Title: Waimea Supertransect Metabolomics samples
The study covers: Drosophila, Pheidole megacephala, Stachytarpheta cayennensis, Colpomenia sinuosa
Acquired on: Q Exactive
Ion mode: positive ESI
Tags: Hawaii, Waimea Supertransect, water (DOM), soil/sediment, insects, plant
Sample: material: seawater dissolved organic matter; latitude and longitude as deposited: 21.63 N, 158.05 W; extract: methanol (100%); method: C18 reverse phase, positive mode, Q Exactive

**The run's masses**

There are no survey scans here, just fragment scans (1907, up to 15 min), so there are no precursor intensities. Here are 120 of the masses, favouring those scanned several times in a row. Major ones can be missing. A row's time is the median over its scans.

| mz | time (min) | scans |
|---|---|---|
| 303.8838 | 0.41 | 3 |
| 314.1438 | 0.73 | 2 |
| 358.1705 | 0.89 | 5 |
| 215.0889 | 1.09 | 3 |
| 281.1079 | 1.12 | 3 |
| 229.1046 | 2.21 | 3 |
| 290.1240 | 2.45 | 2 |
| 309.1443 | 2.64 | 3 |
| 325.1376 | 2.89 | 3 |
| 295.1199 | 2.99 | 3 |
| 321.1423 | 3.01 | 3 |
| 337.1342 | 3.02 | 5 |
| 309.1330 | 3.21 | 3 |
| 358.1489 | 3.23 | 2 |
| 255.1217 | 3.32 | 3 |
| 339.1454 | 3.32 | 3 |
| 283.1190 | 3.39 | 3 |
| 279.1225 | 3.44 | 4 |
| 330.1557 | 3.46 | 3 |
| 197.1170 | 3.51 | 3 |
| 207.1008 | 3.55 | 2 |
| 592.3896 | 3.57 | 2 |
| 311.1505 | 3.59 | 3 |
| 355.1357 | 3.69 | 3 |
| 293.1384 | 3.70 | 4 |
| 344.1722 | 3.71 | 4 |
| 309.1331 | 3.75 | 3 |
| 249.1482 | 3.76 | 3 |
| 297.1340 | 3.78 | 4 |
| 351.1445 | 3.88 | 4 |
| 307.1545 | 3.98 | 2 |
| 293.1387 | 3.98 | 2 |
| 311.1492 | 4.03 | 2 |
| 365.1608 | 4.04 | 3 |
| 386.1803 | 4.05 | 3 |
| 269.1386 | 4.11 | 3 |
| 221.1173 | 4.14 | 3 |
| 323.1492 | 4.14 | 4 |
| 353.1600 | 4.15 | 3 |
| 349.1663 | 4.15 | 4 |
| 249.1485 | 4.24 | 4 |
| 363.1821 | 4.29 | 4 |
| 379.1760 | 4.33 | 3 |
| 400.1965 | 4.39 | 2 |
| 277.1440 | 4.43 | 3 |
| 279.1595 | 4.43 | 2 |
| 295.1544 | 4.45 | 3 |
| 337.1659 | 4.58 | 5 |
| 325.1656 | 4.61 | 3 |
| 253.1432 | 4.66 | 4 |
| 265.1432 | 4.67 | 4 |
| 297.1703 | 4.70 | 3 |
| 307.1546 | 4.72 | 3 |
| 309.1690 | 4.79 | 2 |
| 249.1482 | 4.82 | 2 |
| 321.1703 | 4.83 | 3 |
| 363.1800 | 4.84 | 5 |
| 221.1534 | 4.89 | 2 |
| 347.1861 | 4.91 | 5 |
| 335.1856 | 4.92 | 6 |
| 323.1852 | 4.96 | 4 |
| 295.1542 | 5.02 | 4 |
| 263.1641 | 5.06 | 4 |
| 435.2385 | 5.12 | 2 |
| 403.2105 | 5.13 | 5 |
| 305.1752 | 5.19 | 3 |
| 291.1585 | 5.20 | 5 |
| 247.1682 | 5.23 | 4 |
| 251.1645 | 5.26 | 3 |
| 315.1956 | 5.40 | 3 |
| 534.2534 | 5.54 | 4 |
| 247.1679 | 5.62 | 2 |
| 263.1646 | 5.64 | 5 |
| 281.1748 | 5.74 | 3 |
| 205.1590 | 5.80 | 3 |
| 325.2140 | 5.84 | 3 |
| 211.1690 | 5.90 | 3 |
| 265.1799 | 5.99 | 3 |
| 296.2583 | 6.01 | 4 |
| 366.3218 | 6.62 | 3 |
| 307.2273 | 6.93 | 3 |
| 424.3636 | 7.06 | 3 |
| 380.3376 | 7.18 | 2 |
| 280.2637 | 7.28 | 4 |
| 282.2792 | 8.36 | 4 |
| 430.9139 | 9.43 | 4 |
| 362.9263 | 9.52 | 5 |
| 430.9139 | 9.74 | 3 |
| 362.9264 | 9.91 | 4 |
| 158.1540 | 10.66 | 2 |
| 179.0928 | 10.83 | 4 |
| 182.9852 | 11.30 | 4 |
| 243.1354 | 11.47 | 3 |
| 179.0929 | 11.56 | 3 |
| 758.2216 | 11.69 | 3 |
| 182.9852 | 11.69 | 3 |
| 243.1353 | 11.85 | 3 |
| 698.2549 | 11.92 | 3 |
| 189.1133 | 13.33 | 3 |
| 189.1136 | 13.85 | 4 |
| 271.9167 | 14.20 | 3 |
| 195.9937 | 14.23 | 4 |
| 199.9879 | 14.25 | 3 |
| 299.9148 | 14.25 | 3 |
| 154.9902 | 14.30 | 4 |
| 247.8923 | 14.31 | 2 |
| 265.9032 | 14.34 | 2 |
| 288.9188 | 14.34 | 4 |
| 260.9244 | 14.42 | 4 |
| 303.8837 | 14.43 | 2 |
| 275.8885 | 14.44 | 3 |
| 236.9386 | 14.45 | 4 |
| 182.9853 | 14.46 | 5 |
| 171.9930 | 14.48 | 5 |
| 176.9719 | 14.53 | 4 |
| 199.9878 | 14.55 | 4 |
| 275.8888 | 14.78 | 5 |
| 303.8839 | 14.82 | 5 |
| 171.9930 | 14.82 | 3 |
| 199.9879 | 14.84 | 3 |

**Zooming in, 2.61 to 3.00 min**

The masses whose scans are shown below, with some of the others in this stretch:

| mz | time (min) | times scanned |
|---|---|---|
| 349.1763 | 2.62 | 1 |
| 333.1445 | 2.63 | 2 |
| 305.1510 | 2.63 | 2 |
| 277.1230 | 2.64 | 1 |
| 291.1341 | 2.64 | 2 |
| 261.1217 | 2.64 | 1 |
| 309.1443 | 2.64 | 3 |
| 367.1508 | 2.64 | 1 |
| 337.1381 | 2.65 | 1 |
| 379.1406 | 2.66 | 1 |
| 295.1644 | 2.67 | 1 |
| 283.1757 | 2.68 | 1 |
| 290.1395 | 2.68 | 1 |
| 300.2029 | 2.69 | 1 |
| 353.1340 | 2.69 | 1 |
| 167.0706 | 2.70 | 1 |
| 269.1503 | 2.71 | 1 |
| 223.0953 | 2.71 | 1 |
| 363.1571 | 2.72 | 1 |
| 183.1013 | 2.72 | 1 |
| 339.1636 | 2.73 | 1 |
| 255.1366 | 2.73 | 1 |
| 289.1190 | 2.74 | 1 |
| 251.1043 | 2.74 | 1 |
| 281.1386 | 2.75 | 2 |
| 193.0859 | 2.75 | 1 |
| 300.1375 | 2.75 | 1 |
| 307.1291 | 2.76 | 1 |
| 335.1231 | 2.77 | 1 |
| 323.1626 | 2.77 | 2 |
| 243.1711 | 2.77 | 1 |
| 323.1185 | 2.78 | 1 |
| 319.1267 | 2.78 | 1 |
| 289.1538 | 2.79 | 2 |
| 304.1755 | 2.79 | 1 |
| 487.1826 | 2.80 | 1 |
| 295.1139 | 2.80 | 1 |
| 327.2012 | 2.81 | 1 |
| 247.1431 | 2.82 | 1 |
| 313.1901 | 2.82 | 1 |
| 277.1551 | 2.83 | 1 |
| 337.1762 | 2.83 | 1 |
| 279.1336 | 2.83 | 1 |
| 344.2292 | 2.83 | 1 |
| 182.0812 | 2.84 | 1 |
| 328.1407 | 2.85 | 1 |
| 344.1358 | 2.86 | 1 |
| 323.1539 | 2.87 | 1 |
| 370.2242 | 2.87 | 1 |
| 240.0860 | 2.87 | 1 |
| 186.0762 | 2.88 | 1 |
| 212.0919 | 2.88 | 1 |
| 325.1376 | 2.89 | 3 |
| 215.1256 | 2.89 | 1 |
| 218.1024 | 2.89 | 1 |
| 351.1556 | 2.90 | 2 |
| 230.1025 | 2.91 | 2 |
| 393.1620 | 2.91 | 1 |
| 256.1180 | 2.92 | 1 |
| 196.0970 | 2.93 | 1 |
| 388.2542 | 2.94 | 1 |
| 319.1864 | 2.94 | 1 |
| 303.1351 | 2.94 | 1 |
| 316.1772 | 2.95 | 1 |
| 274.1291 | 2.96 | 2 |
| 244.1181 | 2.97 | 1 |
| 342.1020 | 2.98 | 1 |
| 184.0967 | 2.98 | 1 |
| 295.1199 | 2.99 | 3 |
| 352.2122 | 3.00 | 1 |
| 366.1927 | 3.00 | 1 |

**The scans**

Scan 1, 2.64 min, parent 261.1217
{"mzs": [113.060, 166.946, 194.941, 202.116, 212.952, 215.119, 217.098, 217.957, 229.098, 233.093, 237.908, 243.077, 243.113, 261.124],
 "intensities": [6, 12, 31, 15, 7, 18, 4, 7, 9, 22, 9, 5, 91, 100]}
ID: Losses from the precursor: H2O to 243.113. Small ions: 113.060 C6H9O2+.

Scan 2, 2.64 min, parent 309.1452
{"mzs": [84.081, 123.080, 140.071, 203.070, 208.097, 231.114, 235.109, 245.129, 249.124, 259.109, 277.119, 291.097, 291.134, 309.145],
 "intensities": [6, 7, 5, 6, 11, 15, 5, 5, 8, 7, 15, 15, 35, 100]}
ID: Composition C15H21N2O5+; not identified further.

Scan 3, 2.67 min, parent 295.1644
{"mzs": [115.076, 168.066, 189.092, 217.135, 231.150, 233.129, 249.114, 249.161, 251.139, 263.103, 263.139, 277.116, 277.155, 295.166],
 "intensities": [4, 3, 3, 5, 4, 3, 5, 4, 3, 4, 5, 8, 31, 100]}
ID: Losses from the precursor: H2O to 277.155, CH4O to 263.139, CH2O2 to 249.161, CH2O2 + H2O to 231.150. Small ions: 115.076 C6H11O2+. Tentative formulas, best first: C15H23N2O4+ 0.87. The first would be C15H22N2O4 as [M+H]+.

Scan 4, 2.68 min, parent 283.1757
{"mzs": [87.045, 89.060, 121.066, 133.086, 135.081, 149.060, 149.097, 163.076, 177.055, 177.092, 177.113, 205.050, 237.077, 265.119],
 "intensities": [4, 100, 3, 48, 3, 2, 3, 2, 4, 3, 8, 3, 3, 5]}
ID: Likely Hexaethylene glycol, OCCOCCOCCOCCOCCOCCO (C12H26O7, [M+H]+). Likely class: Organooxygen compounds.
Chance of each structure for C12H26O7 [M+H]+:
- 80% Hexaethylene glycol, OCCOCCOCCOCCOCCOCCO
- 20% something else

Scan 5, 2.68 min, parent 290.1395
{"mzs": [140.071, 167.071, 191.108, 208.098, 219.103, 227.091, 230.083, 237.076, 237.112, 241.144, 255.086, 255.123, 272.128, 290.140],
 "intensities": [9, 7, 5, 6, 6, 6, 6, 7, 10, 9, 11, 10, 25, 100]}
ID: Unknown.

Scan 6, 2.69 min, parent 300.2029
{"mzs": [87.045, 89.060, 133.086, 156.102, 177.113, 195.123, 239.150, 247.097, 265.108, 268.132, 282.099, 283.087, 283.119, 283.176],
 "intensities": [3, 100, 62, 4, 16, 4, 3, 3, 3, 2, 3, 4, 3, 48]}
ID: Elutes with scan 4, and together they fit one molecule, C12H26O7, as [M+H]+ there and [M+NH4]+ here. [M+NH4]+ of C12H26O7: Hexaethylene glycol, OCCOCCOCCOCCOCCOCCO. Likely class: Organooxygen compounds.
Chance of each structure for C12H26O7 [M+NH4]+:
- 93% Hexaethylene glycol, OCCOCCOCCOCCOCCOCCO
- 7% something else

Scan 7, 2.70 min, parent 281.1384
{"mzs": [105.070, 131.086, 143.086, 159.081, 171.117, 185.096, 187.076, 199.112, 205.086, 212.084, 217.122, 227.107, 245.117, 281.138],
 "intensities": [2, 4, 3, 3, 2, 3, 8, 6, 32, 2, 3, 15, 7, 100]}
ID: Losses from the precursor: 3 H2O to 227.107. Likely formula C15H20O5 ([M+H]+, ion C15H21O5+).

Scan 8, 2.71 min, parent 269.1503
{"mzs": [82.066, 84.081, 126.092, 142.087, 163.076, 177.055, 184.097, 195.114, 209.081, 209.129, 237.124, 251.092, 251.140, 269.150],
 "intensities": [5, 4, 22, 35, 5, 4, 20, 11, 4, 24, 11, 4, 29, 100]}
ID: Best ion formula, uncertain: C13H21N2O4+.

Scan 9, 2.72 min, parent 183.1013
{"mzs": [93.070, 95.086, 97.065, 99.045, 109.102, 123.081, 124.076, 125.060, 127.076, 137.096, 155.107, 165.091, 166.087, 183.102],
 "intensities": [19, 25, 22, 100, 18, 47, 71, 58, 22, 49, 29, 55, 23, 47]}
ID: Composition C10H15O3+; not identified further.

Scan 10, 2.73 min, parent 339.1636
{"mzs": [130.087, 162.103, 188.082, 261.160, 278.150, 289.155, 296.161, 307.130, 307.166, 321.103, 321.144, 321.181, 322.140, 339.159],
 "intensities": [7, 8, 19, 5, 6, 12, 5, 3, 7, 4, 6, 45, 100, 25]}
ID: Small ions: 162.103 C9H12N3+, 130.087 C6H12NO2+.

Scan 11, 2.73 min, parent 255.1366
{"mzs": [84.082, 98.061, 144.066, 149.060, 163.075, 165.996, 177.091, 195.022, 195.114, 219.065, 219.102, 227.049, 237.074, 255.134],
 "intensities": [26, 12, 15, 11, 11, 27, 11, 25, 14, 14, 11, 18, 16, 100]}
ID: Losses from the precursor: C6H6 to 177.091. Small ions: 84.082 C5H10N+. Commonly read as 84.082 (lysine or pipecolate immonium), though other structures fit.

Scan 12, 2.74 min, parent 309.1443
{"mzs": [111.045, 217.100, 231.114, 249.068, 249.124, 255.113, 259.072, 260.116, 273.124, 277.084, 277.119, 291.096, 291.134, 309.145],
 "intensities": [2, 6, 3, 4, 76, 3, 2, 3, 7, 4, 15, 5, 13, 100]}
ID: Likely formula C15H20N2O5 ([M+H]+, ion C15H21N2O5+).

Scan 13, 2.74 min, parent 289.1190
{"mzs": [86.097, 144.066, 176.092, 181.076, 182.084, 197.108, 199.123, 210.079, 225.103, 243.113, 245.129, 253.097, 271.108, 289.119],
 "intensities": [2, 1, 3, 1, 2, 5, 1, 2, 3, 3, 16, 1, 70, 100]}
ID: Composition C15H17N2O4+; not identified further.

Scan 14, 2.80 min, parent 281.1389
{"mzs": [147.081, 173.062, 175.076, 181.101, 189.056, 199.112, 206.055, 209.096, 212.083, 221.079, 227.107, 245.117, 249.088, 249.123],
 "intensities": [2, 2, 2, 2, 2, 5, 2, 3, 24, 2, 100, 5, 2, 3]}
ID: Likely formula C15H20O5 ([M+H]+, ion C15H21O5+).

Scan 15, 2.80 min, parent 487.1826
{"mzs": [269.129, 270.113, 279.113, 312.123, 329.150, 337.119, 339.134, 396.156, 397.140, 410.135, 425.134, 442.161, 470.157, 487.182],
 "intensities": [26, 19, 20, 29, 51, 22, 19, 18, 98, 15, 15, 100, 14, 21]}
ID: Likely formula C23H26N4O8 ([M+H]+, ion C23H27N4O8+). Likely class: Carboxylic acids and derivatives.

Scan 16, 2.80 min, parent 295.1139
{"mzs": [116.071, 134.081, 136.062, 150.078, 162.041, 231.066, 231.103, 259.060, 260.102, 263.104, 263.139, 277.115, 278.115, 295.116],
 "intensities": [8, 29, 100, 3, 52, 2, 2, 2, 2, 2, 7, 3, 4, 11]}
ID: Likely formula C11H14N6O4 ([M+H]+, ion C11H15N6O4+).
Chance of each structure for C11H14N6O4 [M+H]+:
- 21% COC(=O)C(NC(=O)Nc1ncnc2nc[nH]c12)C(C)O (in silico)
- 79% something else

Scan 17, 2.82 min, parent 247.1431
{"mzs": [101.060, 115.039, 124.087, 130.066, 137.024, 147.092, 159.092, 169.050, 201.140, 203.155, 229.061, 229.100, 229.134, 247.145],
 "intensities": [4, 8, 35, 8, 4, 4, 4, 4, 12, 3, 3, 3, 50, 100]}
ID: Losses from the precursor: H2O to 229.134. Small ions: 159.092 C10H11N2+, 147.092 C9H11N2+, 130.066 C9H8N+, 124.087 C6H10N3+, 101.060 C5H9O2+. Commonly read as 130.066 (indole methylene), though other structures fit.

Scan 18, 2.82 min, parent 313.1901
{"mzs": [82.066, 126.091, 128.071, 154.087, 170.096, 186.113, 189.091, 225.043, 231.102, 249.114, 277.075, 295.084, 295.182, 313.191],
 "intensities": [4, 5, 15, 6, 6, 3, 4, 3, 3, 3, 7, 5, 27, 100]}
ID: Losses from the precursor: H2O to 295.182. Small ions: 82.066 C5H8N+. Tentative formulas, best first: C19H25N2O2+ 0.68. The first would be C19H24N2O2 as [M+H]+.

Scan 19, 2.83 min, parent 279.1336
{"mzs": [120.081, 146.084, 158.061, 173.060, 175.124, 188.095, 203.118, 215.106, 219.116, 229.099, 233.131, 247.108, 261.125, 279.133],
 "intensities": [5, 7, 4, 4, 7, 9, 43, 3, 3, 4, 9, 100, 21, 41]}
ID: Likely formula C14H18N2O4 ([M+H]+, ion C14H19N2O4+).
Chance of each structure for C14H18N2O4 [M+H]+:
- 18% COCC(=O)N(c1c(C)cccc1C)N1CCOC1=O
- 82% something else

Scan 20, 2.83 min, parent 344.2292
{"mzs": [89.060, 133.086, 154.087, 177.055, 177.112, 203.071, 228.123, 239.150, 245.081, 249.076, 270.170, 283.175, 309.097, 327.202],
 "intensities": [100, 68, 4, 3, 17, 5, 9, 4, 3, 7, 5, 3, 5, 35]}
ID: [M+NH4]+ of C14H30O8: heptaethylene glycol, OCCOCCOCCOCCOCCOCCOCCO. Likely class: Organooxygen compounds.
Chance of each structure for C14H30O8 [M+NH4]+:
- 93% heptaethylene glycol, OCCOCCOCCOCCOCCOCCOCCO
- 7% something else

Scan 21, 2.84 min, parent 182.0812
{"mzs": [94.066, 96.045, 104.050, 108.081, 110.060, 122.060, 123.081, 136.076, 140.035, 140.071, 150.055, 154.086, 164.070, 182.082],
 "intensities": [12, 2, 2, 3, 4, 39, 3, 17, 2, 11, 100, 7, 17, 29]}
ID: Composition C9H12NO3+; not identified further.

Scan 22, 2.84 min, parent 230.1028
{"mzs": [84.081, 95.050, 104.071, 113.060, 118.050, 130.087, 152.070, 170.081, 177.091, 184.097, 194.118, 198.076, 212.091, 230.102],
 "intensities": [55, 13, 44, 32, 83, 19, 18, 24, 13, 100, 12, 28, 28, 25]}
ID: Likely formula C10H15NO5 ([M+H]+, ion C10H16NO5+). Likely class: Carboxylic acids and derivatives.

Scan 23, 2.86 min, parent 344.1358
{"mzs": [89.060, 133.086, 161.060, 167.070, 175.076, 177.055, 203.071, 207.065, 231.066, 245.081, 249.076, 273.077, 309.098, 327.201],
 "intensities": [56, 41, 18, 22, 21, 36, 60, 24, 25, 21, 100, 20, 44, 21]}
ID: Likely formula C15H18O8 ([M+NH4]+, ion C15H22NO8+).

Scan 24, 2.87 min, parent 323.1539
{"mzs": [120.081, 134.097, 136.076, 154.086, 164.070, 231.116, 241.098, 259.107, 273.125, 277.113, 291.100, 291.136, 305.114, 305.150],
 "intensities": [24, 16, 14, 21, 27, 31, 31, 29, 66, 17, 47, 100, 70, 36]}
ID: Losses from the precursor: C2H6O to 277.113. Small ions: 136.076 C8H10NO+, 134.097 C9H12N+, 120.081 C8H10N+. Commonly read as 120.081 (phenylalanine immonium), though other structures fit.

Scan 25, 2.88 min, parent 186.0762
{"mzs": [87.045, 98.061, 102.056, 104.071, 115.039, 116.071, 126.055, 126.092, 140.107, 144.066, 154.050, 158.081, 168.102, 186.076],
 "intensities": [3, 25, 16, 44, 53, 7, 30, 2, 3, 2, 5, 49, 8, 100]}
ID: Composition C8H12NO4+; not identified further.

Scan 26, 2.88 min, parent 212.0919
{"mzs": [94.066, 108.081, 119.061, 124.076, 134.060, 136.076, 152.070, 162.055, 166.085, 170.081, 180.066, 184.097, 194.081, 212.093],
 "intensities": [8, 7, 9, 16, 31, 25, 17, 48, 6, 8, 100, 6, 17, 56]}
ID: Appears at about the same time as scan 22, and together they fit one molecule, C10H15NO5, as [M+H]+ there and [M+H-H2O]+ here. That would make the ion C10H14NO4+.

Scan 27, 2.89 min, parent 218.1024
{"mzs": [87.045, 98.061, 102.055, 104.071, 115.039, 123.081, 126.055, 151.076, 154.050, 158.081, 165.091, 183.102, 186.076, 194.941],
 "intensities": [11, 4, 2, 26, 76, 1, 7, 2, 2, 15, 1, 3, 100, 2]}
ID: Likely formula C9H15NO5 ([M+H]+, ion C9H16NO5+). Likely class: Carboxylic acids and derivatives.
Chance of each structure for C9H15NO5 [M+H]+:
- 6% COC(=O)CCC(=O)NC(C)C(=O)OC (in silico)
- 5% COC(=O)CCC(=O)N(C)CC(=O)OC
- 89% something else

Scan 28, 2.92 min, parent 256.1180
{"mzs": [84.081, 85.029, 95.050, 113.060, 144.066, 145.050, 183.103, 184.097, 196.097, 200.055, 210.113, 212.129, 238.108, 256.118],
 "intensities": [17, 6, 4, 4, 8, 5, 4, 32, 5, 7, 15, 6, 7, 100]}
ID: Composition C12H18NO5+; not identified further.

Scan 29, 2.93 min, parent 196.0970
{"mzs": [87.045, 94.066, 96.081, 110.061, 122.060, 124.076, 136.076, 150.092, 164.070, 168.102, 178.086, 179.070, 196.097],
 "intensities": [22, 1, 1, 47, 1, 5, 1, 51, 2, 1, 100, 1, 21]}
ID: Composition C10H14NO3+; not identified further.

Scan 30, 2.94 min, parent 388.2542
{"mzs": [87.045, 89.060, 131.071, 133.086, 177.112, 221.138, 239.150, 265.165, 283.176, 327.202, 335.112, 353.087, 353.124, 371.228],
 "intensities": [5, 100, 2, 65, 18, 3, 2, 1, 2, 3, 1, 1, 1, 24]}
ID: [M+NH4]+ of C16H34O9: Octaethylene glycol, OCCOCCOCCOCCOCCOCCOCCOCCO. Likely class: Organooxygen compounds.
Chance of each structure for C16H34O9 [M+NH4]+:
- 91% Octaethylene glycol, OCCOCCOCCOCCOCCOCCOCCOCCO
- 9% something else

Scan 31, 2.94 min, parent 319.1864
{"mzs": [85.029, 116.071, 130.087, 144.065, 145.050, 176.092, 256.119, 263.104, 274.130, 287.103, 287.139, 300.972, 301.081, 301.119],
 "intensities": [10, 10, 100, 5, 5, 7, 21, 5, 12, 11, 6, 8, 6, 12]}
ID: Losses from the precursor: C2H7N to 274.130. Best ion formula, uncertain: C14H27N2O6+.

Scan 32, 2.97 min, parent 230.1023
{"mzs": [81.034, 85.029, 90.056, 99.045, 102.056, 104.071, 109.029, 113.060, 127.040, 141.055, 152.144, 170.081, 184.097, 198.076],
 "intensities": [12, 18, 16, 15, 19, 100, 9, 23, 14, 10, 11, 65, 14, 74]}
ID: Likely formula C10H15NO5 ([M+H]+, ion C10H16NO5+). Likely class: Carboxylic acids and derivatives.

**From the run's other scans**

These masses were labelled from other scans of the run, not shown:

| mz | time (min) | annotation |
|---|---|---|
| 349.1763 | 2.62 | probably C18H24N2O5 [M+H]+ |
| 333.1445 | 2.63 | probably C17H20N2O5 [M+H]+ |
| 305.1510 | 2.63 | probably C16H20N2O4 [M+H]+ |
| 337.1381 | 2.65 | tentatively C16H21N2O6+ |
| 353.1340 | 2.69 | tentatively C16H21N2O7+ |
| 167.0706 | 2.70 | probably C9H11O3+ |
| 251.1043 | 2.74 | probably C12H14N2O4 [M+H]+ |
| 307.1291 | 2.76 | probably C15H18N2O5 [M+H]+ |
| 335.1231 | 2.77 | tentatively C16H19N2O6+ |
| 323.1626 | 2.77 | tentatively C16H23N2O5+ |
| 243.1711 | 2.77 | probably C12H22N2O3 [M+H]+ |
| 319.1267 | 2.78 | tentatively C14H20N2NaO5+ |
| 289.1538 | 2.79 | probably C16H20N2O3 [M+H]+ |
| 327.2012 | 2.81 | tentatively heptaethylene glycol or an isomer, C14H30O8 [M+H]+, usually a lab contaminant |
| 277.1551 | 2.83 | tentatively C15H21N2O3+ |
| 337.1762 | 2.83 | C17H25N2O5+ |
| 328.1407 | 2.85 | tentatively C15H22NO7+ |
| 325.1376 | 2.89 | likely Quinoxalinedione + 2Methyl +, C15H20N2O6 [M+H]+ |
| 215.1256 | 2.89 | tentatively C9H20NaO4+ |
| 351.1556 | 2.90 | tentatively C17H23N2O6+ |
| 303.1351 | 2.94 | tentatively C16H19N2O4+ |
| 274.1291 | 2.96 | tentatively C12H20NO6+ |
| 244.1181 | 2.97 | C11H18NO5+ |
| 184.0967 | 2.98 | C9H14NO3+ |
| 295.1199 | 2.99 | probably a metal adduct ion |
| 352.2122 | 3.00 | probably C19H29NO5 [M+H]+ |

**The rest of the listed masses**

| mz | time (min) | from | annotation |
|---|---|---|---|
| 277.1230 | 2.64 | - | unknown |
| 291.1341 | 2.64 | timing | probably [M+H-H2O]+ of the molecule that gives 309.1443 (C15H20N2O5) |
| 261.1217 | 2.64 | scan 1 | unknown |
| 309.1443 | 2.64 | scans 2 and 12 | probably C15H20N2O5 [M+H]+ |
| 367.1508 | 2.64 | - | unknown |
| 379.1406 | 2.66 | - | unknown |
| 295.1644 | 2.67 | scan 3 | unknown |
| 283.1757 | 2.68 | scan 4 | likely Hexaethylene glycol, C12H26O7 [M+H]+, usually a lab contaminant |
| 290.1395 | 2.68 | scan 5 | unknown |
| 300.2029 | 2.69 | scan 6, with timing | probably [M+NH4]+ of the molecule that gives 283.1757 (likely Hexaethylene glycol), usually a lab contaminant |
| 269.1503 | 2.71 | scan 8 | tentatively C13H21N2O4+ |
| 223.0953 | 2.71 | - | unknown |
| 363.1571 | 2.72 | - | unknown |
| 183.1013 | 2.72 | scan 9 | C10H15O3+ |
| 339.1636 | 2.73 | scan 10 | unknown |
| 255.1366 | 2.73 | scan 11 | unknown |
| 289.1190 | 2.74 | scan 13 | C15H17N2O4+ |
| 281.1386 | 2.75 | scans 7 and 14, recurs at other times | probably C15H20O5 [M+H]+ (perhaps background, or a peak's tail) |
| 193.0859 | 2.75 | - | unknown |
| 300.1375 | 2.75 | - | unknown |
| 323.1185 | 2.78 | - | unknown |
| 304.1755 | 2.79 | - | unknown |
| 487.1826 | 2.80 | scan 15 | probably C23H26N4O8 [M+H]+ |
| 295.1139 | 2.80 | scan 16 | probably C11H14N6O4 [M+H]+ |
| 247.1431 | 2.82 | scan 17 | unknown |
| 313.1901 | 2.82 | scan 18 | unknown |
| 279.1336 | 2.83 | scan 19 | probably C14H18N2O4 [M+H]+ |
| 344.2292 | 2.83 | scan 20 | heptaethylene glycol, C14H30O8 [M+NH4]+, usually a lab contaminant |
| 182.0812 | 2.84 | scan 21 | C9H12NO3+ |
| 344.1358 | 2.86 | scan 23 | probably C15H18O8 [M+NH4]+ |
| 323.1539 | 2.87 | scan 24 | unknown |
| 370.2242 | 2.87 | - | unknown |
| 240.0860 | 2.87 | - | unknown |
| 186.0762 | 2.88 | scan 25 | C8H12NO4+ |
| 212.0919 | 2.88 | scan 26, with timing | probably [M+H-H2O]+ of the molecule that gives 230.1025 (C10H15NO5) |
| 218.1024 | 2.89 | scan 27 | probably C9H15NO5 [M+H]+ |
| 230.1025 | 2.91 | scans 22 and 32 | probably C10H15NO5 [M+H]+ |
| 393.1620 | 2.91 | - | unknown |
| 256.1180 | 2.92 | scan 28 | C12H18NO5+ |
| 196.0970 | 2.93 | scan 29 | C10H14NO3+ |
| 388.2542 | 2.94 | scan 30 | Octaethylene glycol, C16H34O9 [M+NH4]+, usually a lab contaminant |
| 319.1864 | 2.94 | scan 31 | tentatively C14H27N2O6+ |
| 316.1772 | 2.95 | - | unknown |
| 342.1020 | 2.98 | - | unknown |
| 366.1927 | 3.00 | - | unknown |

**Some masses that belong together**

- At 2.64 min, 2 masses probably come from one molecule, C15H20N2O5: 309.1443 [M+H]+ and 291.1341 [M+H-H2O]+.
- At 2.68 min, 2 masses probably come from one molecule, likely Hexaethylene glycol (C12H26O7), usually a lab contaminant: 283.1757 [M+H]+ and 300.2029 [M+NH4]+.
- At 2.91 min, 2 masses probably come from one molecule, C10H15NO5: 230.1025 [M+H]+ and 212.0919 [M+H-H2O]+.